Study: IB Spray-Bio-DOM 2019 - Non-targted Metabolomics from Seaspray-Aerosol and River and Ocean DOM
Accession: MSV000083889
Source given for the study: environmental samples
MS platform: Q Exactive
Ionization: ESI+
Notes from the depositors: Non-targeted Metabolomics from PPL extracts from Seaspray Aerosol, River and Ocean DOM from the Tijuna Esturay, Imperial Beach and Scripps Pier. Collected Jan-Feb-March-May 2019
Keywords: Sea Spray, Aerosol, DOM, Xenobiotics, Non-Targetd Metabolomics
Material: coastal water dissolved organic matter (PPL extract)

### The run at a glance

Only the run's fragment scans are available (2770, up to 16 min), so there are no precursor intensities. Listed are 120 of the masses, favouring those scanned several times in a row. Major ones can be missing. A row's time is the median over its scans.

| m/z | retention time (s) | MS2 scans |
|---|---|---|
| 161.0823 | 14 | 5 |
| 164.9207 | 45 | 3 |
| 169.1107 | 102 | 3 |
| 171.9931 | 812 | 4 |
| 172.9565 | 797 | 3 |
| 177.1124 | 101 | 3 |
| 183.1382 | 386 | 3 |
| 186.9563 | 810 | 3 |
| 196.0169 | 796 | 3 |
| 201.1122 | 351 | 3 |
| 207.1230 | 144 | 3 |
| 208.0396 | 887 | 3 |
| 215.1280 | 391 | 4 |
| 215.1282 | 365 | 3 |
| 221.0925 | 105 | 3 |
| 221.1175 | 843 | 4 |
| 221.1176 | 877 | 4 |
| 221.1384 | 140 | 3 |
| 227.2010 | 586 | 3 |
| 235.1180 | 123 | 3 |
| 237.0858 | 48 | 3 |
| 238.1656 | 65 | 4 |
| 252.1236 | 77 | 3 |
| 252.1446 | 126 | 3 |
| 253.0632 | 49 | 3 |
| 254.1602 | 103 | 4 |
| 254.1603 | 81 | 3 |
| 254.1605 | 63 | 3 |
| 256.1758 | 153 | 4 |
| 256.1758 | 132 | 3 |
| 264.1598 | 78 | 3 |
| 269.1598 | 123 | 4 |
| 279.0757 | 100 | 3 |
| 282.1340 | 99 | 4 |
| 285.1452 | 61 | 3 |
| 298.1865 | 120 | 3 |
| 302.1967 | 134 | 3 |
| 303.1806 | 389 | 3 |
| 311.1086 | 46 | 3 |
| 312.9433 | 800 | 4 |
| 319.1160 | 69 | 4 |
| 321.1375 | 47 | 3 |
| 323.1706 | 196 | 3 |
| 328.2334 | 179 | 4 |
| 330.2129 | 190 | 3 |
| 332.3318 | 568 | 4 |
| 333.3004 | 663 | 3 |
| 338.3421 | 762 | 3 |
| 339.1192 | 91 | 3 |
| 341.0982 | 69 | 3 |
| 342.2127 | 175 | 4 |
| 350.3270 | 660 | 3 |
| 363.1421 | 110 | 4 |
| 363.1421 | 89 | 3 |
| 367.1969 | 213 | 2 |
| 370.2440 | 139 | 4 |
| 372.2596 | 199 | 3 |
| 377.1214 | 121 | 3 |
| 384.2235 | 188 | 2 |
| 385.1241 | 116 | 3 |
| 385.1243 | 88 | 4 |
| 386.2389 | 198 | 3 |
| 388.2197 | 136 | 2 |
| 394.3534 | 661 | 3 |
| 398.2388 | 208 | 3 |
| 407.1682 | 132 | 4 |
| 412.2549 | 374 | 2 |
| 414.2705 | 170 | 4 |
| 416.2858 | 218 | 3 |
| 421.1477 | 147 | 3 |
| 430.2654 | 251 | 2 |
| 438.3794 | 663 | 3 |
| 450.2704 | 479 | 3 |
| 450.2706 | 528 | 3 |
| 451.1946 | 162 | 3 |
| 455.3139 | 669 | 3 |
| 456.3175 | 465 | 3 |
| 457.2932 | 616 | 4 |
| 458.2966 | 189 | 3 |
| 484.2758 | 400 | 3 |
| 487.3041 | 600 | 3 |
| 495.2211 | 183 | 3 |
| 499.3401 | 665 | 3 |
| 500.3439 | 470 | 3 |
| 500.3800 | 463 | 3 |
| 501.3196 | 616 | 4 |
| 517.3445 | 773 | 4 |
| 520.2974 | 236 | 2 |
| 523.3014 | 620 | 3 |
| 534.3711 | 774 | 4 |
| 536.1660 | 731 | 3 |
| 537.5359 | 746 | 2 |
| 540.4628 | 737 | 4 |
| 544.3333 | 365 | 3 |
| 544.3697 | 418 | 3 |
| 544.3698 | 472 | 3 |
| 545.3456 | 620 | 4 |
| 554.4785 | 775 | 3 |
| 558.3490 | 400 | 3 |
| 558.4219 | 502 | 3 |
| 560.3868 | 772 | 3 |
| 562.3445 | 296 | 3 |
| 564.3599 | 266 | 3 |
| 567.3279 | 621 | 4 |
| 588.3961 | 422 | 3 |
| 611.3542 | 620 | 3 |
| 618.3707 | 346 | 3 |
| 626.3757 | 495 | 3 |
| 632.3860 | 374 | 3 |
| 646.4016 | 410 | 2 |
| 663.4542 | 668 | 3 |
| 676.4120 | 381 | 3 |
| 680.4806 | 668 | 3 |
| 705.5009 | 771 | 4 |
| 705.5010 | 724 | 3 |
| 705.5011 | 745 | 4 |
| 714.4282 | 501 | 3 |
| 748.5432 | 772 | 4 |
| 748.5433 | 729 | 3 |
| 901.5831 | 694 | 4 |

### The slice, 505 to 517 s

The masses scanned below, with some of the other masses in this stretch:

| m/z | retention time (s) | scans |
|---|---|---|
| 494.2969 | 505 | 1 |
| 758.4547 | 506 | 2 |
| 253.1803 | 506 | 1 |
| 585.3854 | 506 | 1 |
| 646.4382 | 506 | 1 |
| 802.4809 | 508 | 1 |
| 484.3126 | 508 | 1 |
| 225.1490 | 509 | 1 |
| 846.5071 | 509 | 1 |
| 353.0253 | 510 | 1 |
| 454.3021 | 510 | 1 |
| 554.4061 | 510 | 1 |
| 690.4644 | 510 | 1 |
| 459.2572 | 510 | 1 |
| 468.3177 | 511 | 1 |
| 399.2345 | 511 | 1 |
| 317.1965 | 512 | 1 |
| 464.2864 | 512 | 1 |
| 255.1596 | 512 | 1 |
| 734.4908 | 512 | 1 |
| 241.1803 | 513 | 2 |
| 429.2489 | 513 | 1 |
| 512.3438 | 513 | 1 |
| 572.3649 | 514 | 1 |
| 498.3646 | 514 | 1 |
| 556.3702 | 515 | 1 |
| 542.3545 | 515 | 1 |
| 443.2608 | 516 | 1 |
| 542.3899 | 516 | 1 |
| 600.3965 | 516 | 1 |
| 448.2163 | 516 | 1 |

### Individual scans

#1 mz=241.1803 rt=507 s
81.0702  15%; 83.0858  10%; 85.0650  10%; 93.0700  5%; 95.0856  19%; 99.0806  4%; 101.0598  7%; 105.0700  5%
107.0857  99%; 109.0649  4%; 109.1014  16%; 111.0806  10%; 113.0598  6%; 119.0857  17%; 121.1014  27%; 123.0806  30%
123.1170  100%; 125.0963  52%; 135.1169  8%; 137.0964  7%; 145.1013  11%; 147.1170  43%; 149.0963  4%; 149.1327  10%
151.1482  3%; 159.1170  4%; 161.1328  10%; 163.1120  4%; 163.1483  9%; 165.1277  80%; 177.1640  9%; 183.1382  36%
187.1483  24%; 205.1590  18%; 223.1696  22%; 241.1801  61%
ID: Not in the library, but it fragments like ilicic acid (C=C(C(=O)O)C1CCC2(C)CCCC(C)(O)C2C1) offset by -12.0000 = -C. 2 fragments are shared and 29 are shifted. So [M+H]+ of C14H24O3. Treat the relationship as a lead only.
Peaks: 241.1801: precursor; 223.1696: C14H23O2+ (loss of H2O); 205.1590: C14H21O+ (loss of 2 H2O); 187.1483: C14H19+ (loss of 3 H2O); 183.1382: C11H19O2+ (loss of C3H6O); 177.1640: C13H21+ (loss of CH2O2 + H2O); 165.1277: C11H17O+ (loss of C3H8O2); 163.1483: C12H19+ (loss of C2H6O3); 161.1328: C12H17+; 159.1170: C12H15+; 147.1170: C11H15+; 145.1013: C11H13+; 137.0964: C9H13O+ (loss of C5H12O2); 135.1169: C10H15+ (loss of C4H10O3); 125.0963: C8H13O+ (loss of C6H12O2); 123.1170: C9H15+ (loss of C5H10O3); 123.0806: C8H11O+ (loss of C6H14O2); 121.1014: C9H13+ (loss of C5H12O3); 119.0857: C9H11+; 111.0806: C7H11O+ (loss of C7H14O2); 109.1014: C8H13+ (loss of C6H12O3); 109.0649: C7H9O+ (loss of C7H16O2); 107.0857: C8H11+ (loss of C6H14O3); 105.0700: C8H9+; 95.0856: C7H11+ (loss of C7H14O3); 93.0700: C7H9+ (loss of C7H16O3); 85.0650: C5H9O+ (loss of C9H16O2); 83.0858: C6H11+ (loss of C8H14O3); 81.0702: C6H9+ (loss of C8H16O3)

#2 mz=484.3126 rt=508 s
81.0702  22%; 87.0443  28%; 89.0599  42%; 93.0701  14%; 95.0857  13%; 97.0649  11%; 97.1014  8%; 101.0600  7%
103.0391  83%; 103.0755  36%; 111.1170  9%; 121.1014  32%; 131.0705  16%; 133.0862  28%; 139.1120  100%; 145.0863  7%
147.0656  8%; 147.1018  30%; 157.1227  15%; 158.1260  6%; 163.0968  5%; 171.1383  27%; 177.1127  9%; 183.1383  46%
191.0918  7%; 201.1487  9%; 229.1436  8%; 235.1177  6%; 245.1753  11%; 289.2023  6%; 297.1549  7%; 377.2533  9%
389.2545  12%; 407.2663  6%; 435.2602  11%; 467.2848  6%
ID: Likely formula C22H42O10 ([M+NH4]+, ion C22H46NO10+).
Peaks: 467.2848: C22H43O10+ (loss of NH3); 435.2602: C21H39O9+; 389.2545: C20H37O7+; 377.2533: C19H37O7+ (loss of C3H9NO3); 297.1549: C12H25O8+ (loss of C10H21NO2); 289.2023: C15H29O5+ (loss of C7H17NO5); 245.1753: C13H25O4+; 235.1177: C10H19O6+; 229.1436: C12H21O4+; 201.1487: C11H21O3+; 191.0918: C8H15O5+; 183.1383: C11H19O2+; 171.1383: C10H19O2+; 163.0968: C7H15O4+; 157.1227: C9H17O2+; 147.1018: C7H15O3+; 147.0656: C6H11O4+; 145.0863: C7H13O3+; 139.1120: C9H15O+; 131.0705: C6H11O3+; 121.1014: C9H13+; 111.1170: C8H15+; 103.0755: C5H11O2+; 103.0391: C4H7O3+; 101.0600: C5H9O2+; 97.1014: C7H13+; 97.0649: C6H9O+; 95.0857: C7H11+; 93.0701: C7H9+; 89.0599: C4H9O2+; 87.0443: C4H7O2+; 81.0702: C6H9+

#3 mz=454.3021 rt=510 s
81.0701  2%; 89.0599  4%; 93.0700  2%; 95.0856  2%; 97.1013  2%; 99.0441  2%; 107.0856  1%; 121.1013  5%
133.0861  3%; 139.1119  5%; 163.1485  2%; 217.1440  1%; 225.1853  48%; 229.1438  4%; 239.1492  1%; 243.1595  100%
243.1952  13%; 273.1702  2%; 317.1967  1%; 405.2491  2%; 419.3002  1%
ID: Ranked ion formulas (unconfirmed): C21H44NO9+ 0.81. The first would be C21H40O9 as [M+NH4]+. Assuming C21H44NO9+: peaks explained: 243.1952 C14H27O3+, 243.1595 C13H23O4+, 225.1853 C14H25O2+, 139.1119 C9H15O+, 121.1013 C9H13+. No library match.

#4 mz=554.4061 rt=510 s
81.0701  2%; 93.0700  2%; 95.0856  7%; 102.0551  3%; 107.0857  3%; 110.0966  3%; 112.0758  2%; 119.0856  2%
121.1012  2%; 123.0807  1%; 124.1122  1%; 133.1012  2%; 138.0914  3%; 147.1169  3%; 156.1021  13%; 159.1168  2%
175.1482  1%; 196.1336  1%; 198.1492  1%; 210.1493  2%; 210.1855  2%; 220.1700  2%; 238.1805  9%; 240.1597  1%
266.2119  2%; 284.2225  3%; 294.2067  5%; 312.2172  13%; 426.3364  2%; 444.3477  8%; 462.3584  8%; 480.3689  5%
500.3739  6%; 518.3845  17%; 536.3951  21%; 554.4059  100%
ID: Composition C31H56NO7+; not identified further.
Peaks: 554.4059: precursor; 536.3951: C31H54NO6+ (loss of H2O); 518.3845: C31H52NO5+ (loss of 2 H2O); 500.3739: C31H50NO4+ (loss of 3 H2O); 480.3689: C28H50NO5+ (loss of C3H6O2); 462.3584: C28H48NO4+ (loss of C3H8O3); 444.3477: C28H46NO3+; 426.3364: C28H44NO2+; 312.2172: C17H30NO4+; 294.2067: C17H28NO3+; 284.2225: C16H30NO3+; 266.2119: C16H28NO2+; 240.1597: C13H22NO3+; 238.1805: C14H24NO2+; 220.1700: C14H22NO+; 210.1855: C13H24NO+; 210.1493: C12H20NO2+; 198.1492: C11H20NO2+; 196.1336: C11H18NO2+; 175.1482: C13H19+; 159.1168: C12H15+; 156.1021: C8H14NO2+; 147.1169: C11H15+; 138.0914: C8H12NO+; 124.1122: C8H14N+; 123.0807: C8H11O+; 121.1012: C9H13+; 119.0856: C9H11+; 112.0758: C6H10NO+; 110.0966: C7H12N+; 107.0857: C8H11+; 102.0551: C4H8NO2+; 95.0856: C7H11+; 93.0700: C7H9+; 81.0701: C6H9+

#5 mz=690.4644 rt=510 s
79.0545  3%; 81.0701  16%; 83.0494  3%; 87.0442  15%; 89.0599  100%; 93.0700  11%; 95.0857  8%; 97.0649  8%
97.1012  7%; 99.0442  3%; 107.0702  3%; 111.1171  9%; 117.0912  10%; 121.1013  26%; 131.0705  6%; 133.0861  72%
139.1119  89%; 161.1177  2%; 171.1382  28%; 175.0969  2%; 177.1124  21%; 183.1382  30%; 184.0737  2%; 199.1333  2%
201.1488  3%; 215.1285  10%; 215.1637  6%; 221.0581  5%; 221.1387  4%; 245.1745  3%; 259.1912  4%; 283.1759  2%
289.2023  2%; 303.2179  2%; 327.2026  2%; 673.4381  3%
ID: Likely formula C32H64O14 ([M+NH4]+, ion C32H68NO14+). Class: Fatty Acyls.
Peaks: 215.1637: C12H23O3+; 215.1285: C11H19O4+; 183.1382: C11H19O2+; 171.1382: C10H19O2+; 139.1119: C9H15O+; 131.0705: C6H11O3+; 121.1013: C9H13+; 117.0912: C6H13O2+; 111.1171: C8H15+; 97.1012: C7H13+; 97.0649: C6H9O+; 95.0857: C7H11+; 93.0700: C7H9+; 89.0599: C4H9O2+; 87.0442: C4H7O2+; 81.0701: C6H9+

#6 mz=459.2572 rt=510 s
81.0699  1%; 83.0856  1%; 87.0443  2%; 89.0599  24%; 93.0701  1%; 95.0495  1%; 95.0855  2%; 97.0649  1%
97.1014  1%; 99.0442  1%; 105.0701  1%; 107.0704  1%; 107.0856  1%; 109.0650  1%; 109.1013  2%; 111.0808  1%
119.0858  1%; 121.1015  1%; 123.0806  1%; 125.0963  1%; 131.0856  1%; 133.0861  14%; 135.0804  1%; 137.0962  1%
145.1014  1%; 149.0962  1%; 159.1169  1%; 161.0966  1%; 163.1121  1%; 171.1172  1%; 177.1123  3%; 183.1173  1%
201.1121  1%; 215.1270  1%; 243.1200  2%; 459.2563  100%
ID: Low-mass fragments fit 109.1013 C8H13+, 107.0856 C8H11+, 95.0855 C7H11+, 89.0599 C4H9O2+, 87.0443 C4H7O2+, 81.0699 C6H9+. Often a marker: 89.0599 (polyethylene glycol unit); isomers are possible. Ranked ion formulas (unconfirmed): C21H40NaO9+ 0.10. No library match.

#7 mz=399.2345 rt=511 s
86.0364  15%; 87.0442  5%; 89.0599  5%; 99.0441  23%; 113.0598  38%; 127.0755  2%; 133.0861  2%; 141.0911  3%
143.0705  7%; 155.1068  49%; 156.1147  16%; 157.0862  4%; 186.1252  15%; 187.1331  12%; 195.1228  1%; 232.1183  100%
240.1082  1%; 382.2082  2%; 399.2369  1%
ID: Low-mass fragments fit 155.1068 C9H15O2+, 143.0705 C7H11O3+, 113.0598 C6H9O2+, 99.0441 C5H7O2+. Ranked ion formulas (unconfirmed): C16H35N2O9+ 0.19. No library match.

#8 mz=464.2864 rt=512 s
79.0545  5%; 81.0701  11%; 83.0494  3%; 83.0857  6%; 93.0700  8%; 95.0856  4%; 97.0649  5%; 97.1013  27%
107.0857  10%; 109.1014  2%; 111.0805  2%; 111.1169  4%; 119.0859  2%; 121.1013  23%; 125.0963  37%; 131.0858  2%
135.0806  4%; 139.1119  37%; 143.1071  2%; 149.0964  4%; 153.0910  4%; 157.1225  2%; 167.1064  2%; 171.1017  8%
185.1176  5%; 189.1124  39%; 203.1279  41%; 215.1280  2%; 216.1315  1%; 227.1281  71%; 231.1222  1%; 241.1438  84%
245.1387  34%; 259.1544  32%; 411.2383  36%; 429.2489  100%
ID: Best ion formula, uncertain: C22H42NO9+.
Peaks: 429.2489: C22H37O8+ (loss of H2O + NH3); 411.2383: C22H35O7+ (loss of 2 H2O + NH3); 259.1544: C13H23O5+; 245.1387: C12H21O5+; 241.1438: C13H21O4+; 227.1281: C12H19O4+; 203.1279: C10H19O4+; 189.1124: C9H17O4+; 185.1176: C10H17O3+; 171.1017: C9H15O3+; 153.0910: C9H13O2+; 139.1119: C9H15O+; 125.0963: C8H13O+; 121.1013: C9H13+; 107.0857: C8H11+; 97.1013: C7H13+; 97.0649: C6H9O+; 93.0700: C7H9+; 83.0857: C6H11+; 81.0701: C6H9+; 79.0545: C6H7+

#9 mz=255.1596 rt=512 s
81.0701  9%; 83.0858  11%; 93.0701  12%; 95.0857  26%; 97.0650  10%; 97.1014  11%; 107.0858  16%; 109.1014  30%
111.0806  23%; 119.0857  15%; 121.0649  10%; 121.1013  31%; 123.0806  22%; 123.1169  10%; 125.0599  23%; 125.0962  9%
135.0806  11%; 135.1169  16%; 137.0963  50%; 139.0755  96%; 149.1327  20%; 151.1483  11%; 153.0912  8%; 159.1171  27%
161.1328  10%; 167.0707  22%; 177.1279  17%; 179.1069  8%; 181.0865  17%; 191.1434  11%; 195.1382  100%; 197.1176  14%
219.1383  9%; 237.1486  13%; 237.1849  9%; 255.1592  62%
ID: Composition C14H23O4+; not identified further.
Peaks: 255.1592: precursor; 237.1486: C14H21O3+ (loss of H2O); 219.1383: C14H19O2+ (loss of 2 H2O); 197.1176: C11H17O3+ (loss of C3H6O); 195.1382: C12H19O2+ (loss of C2H4O2); 191.1434: C13H19O+ (loss of CH2O2 + H2O); 181.0865: C10H13O3+ (loss of C4H10O); 179.1069: C11H15O2+ (loss of C3H8O2); 177.1279: C12H17O+ (loss of C2H6O3); 167.0707: C9H11O3+ (loss of C5H12O); 161.1328: C12H17+ (loss of C2H6O4); 159.1171: C12H15+; 153.0912: C9H13O2+ (loss of C5H10O2); 151.1483: C11H19+ (loss of C3H4O4); 149.1327: C11H17+ (loss of C3H6O4); 139.0755: C8H11O2+ (loss of C6H12O2); 137.0963: C9H13O+ (loss of C5H10O3); 135.1169: C10H15+ (loss of C4H8O4); 135.0806: C9H11O+ (loss of C5H12O3); 125.0962: C8H13O+ (loss of C6H10O3); 125.0599: C7H9O2+ (loss of C7H14O2); 123.1169: C9H15+ (loss of C5H8O4); 123.0806: C8H11O+ (loss of C6H12O3); 121.1013: C9H13+ (loss of C5H10O4); 121.0649: C8H9O+ (loss of C6H14O3); 119.0857: C9H11+ (loss of C5H12O4); 111.0806: C7H11O+ (loss of C7H12O3); 109.1014: C8H13+ (loss of C6H10O4); 107.0858: C8H11+ (loss of C6H12O4); 97.1014: C7H13+ (loss of C7H10O4); 97.0650: C6H9O+ (loss of C8H14O3); 95.0857: C7H11+ (loss of C7H12O4); 93.0701: C7H9+ (loss of C7H14O4); 83.0858: C6H11+ (loss of C8H12O4); 81.0701: C6H9+ (loss of C8H14O4)

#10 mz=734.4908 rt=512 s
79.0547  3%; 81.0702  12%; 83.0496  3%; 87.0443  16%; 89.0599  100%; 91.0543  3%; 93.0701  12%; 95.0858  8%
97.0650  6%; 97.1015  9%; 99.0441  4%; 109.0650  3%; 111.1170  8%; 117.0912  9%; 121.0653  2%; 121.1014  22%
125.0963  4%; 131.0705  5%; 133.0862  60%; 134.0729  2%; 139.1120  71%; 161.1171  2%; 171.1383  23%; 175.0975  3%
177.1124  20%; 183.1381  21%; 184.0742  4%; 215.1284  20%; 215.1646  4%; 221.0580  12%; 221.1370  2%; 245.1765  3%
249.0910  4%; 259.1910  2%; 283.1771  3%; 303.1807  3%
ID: Likely formula C34H68O15 ([M+NH4]+, ion C34H72NO15+).
Peaks: 215.1284: C11H19O4+; 183.1381: C11H19O2+; 171.1383: C10H19O2+; 139.1120: C9H15O+; 131.0705: C6H11O3+; 125.0963: C8H13O+; 121.1014: C9H13+; 117.0912: C6H13O2+; 111.1170: C8H15+; 99.0441: C5H7O2+; 97.1015: C7H13+; 97.0650: C6H9O+; 95.0858: C7H11+; 93.0701: C7H9+; 89.0599: C4H9O2+; 87.0443: C4H7O2+; 81.0702: C6H9+

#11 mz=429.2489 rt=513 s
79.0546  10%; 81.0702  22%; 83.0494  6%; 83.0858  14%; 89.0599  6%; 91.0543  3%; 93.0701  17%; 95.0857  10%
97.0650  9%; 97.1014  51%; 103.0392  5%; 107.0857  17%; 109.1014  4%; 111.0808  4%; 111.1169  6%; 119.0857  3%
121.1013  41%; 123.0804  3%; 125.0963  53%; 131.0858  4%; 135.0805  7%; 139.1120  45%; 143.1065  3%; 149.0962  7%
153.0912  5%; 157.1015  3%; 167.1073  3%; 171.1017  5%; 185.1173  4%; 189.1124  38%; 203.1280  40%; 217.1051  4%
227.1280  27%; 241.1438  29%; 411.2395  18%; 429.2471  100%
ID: Composition C22H37O8+; not identified further.
Peaks: 429.2471: precursor; 411.2395: C22H35O7+ (loss of H2O); 241.1438: C13H21O4+ (loss of C9H16O4); 227.1280: C12H19O4+; 203.1280: C10H19O4+; 189.1124: C9H17O4+; 185.1173: C10H17O3+; 171.1017: C9H15O3+; 167.1073: C10H15O2+; 157.1015: C12H13+; 153.0912: C9H13O2+; 149.0962: C10H13O+; 143.1065: C8H15O2+; 139.1120: C9H15O+; 135.0805: C9H11O+; 131.0858: C10H11+; 125.0963: C8H13O+; 123.0804: C8H11O+; 121.1013: C9H13+; 119.0857: C9H11+; 111.1169: C8H15+; 111.0808: C7H11O+; 109.1014: C8H13+; 107.0857: C8H11+; 103.0392: C4H7O3+; 97.1014: C7H13+; 97.0650: C6H9O+; 95.0857: C7H11+; 93.0701: C7H9+; 91.0543: C7H7+; 89.0599: C4H9O2+; 83.0858: C6H11+; 83.0494: C5H7O+; 81.0702: C6H9+; 79.0546: C6H7+

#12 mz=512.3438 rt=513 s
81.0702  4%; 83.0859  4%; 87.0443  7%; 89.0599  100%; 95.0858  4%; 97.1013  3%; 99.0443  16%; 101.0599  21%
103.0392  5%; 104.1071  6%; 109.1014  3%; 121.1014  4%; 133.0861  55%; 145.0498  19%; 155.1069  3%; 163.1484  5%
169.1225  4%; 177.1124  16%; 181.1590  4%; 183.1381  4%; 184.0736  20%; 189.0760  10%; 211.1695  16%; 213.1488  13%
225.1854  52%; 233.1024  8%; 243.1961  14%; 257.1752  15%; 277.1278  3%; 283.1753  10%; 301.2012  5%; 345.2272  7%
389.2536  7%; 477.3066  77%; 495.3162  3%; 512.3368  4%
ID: Best ion formula, uncertain: C24H50NO10+.
Peaks: 477.3066: C24H45O9+ (loss of H2O + NH3); 283.1753: C12H27O7+; 257.1752: C14H25O4+; 243.1961: C14H27O3+; 233.1024: C10H17O6+; 225.1854: C14H25O2+; 213.1488: C12H21O3+; 211.1695: C13H23O2+; 189.0760: C8H13O5+; 183.1381: C11H19O2+; 181.1590: C12H21O+; 169.1225: C10H17O2+; 163.1484: C12H19+; 145.0498: C6H9O4+; 104.1071: C5H14NO+; 103.0392: C4H7O3+; 101.0599: C5H9O2+; 99.0443: C5H7O2+; 89.0599: C4H9O2+; 87.0443: C4H7O2+; 81.0702: C6H9+

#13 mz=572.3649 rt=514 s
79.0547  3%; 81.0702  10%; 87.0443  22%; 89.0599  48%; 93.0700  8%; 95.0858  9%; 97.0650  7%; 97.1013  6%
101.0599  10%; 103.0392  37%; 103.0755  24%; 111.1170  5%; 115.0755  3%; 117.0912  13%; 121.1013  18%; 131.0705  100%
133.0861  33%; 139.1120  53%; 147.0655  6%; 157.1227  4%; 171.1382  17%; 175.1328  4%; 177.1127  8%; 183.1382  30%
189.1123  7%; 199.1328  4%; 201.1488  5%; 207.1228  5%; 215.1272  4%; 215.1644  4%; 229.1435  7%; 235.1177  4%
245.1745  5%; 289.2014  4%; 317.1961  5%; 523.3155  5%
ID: Likely formula C26H50O12 ([M+NH4]+, ion C26H54NO12+).
Peaks: 245.1745: C13H25O4+; 229.1435: C12H21O4+; 215.1644: C12H23O3+; 207.1228: C9H19O5+; 201.1488: C11H21O3+; 189.1123: C9H17O4+; 183.1382: C11H19O2+; 171.1382: C10H19O2+; 147.0655: C6H11O4+; 139.1120: C9H15O+; 131.0705: C6H11O3+; 121.1013: C9H13+; 117.0912: C6H13O2+; 111.1170: C8H15+; 103.0755: C5H11O2+; 103.0392: C4H7O3+; 101.0599: C5H9O2+; 97.1013: C7H13+; 97.0650: C6H9O+; 95.0858: C7H11+; 93.0700: C7H9+; 89.0599: C4H9O2+; 87.0443: C4H7O2+; 81.0702: C6H9+

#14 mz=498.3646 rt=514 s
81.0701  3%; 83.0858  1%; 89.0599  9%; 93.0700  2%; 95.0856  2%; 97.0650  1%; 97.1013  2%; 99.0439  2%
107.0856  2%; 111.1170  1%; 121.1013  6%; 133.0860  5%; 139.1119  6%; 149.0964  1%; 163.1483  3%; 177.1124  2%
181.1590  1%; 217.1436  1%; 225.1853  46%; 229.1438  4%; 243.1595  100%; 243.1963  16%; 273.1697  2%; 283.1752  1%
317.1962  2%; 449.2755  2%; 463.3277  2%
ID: Likely formula C24H48O9 ([M+NH4]+, ion C24H52NO9+). A better scan would help confirm this.
Peaks: 243.1963: C14H27O3+; 243.1595: C13H23O4+; 229.1438: C12H21O4+; 225.1853: C14H25O2+; 139.1119: C9H15O+; 121.1013: C9H13+; 89.0599: C4H9O2+

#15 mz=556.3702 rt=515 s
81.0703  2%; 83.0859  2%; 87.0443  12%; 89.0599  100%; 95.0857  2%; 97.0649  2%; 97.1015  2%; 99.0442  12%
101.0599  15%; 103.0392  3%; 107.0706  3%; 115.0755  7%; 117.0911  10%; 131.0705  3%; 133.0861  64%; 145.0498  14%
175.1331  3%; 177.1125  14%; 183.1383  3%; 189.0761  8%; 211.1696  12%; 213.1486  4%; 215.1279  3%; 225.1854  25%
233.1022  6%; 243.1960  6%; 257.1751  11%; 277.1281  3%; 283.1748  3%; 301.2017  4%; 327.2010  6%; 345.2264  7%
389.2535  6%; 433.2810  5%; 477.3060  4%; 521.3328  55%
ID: Likely formula C26H50O11 ([M+NH4]+, ion C26H54NO11+).
Peaks: 521.3328: C26H49O10+ (loss of H2O + NH3); 477.3060: C24H45O9+; 327.2010: C14H31O8+; 257.1751: C14H25O4+; 243.1960: C14H27O3+; 233.1022: C10H17O6+; 225.1854: C14H25O2+; 211.1696: C13H23O2+; 189.0761: C8H13O5+; 145.0498: C6H9O4+; 117.0911: C6H13O2+; 115.0755: C6H11O2+; 101.0599: C5H9O2+; 99.0442: C5H7O2+; 89.0599: C4H9O2+; 87.0443: C4H7O2+

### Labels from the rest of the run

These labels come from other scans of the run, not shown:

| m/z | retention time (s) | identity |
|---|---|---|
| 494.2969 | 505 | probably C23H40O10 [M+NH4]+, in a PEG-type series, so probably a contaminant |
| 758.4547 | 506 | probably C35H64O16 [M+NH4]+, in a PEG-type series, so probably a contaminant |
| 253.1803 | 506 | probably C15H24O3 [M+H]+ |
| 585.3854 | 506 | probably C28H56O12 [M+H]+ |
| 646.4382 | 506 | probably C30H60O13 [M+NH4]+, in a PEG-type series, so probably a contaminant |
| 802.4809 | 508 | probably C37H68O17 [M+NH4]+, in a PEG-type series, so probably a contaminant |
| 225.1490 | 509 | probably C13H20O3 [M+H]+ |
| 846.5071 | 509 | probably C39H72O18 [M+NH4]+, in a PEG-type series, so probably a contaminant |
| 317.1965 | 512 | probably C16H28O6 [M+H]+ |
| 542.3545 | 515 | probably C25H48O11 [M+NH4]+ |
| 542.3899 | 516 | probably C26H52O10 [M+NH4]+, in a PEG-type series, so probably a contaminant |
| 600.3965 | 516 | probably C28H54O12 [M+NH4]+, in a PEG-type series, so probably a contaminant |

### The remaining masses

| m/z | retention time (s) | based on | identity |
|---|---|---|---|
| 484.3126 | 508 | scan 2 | probably C22H42O10 [M+NH4]+ |
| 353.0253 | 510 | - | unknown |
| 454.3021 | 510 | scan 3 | unknown |
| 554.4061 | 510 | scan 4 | C31H56NO7+ |
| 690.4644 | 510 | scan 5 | probably C32H64O14 [M+NH4]+, in a PEG-type series, so probably a contaminant |
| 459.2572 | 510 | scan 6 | unknown |
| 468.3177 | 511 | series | likely an ethoxylated polymer, in a series with steps of C2H4O |
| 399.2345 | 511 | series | likely an ethoxylated polymer, in a series with steps of C2H4O |
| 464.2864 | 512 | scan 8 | tentatively C22H42NO9+ |
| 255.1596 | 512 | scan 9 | C14H23O4+ |
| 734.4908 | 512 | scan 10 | probably C34H68O15 [M+NH4]+, in a PEG-type series, so probably a contaminant |
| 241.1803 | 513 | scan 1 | probably C14H24O3 [M+H]+ |
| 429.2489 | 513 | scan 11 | C22H37O8+ |
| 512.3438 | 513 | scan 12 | tentatively C24H50NO10+, in a PEG-type series, so probably a contaminant |
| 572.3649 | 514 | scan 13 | probably C26H50O12 [M+NH4]+ |
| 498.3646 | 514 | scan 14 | probably C24H48O9 [M+NH4]+, in a PEG-type series, so probably a contaminant |
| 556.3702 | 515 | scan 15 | probably C26H50O11 [M+NH4]+, in a PEG-type series, so probably a contaminant |
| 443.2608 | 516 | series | likely an ethoxylated polymer, in a series with steps of C2H4O |
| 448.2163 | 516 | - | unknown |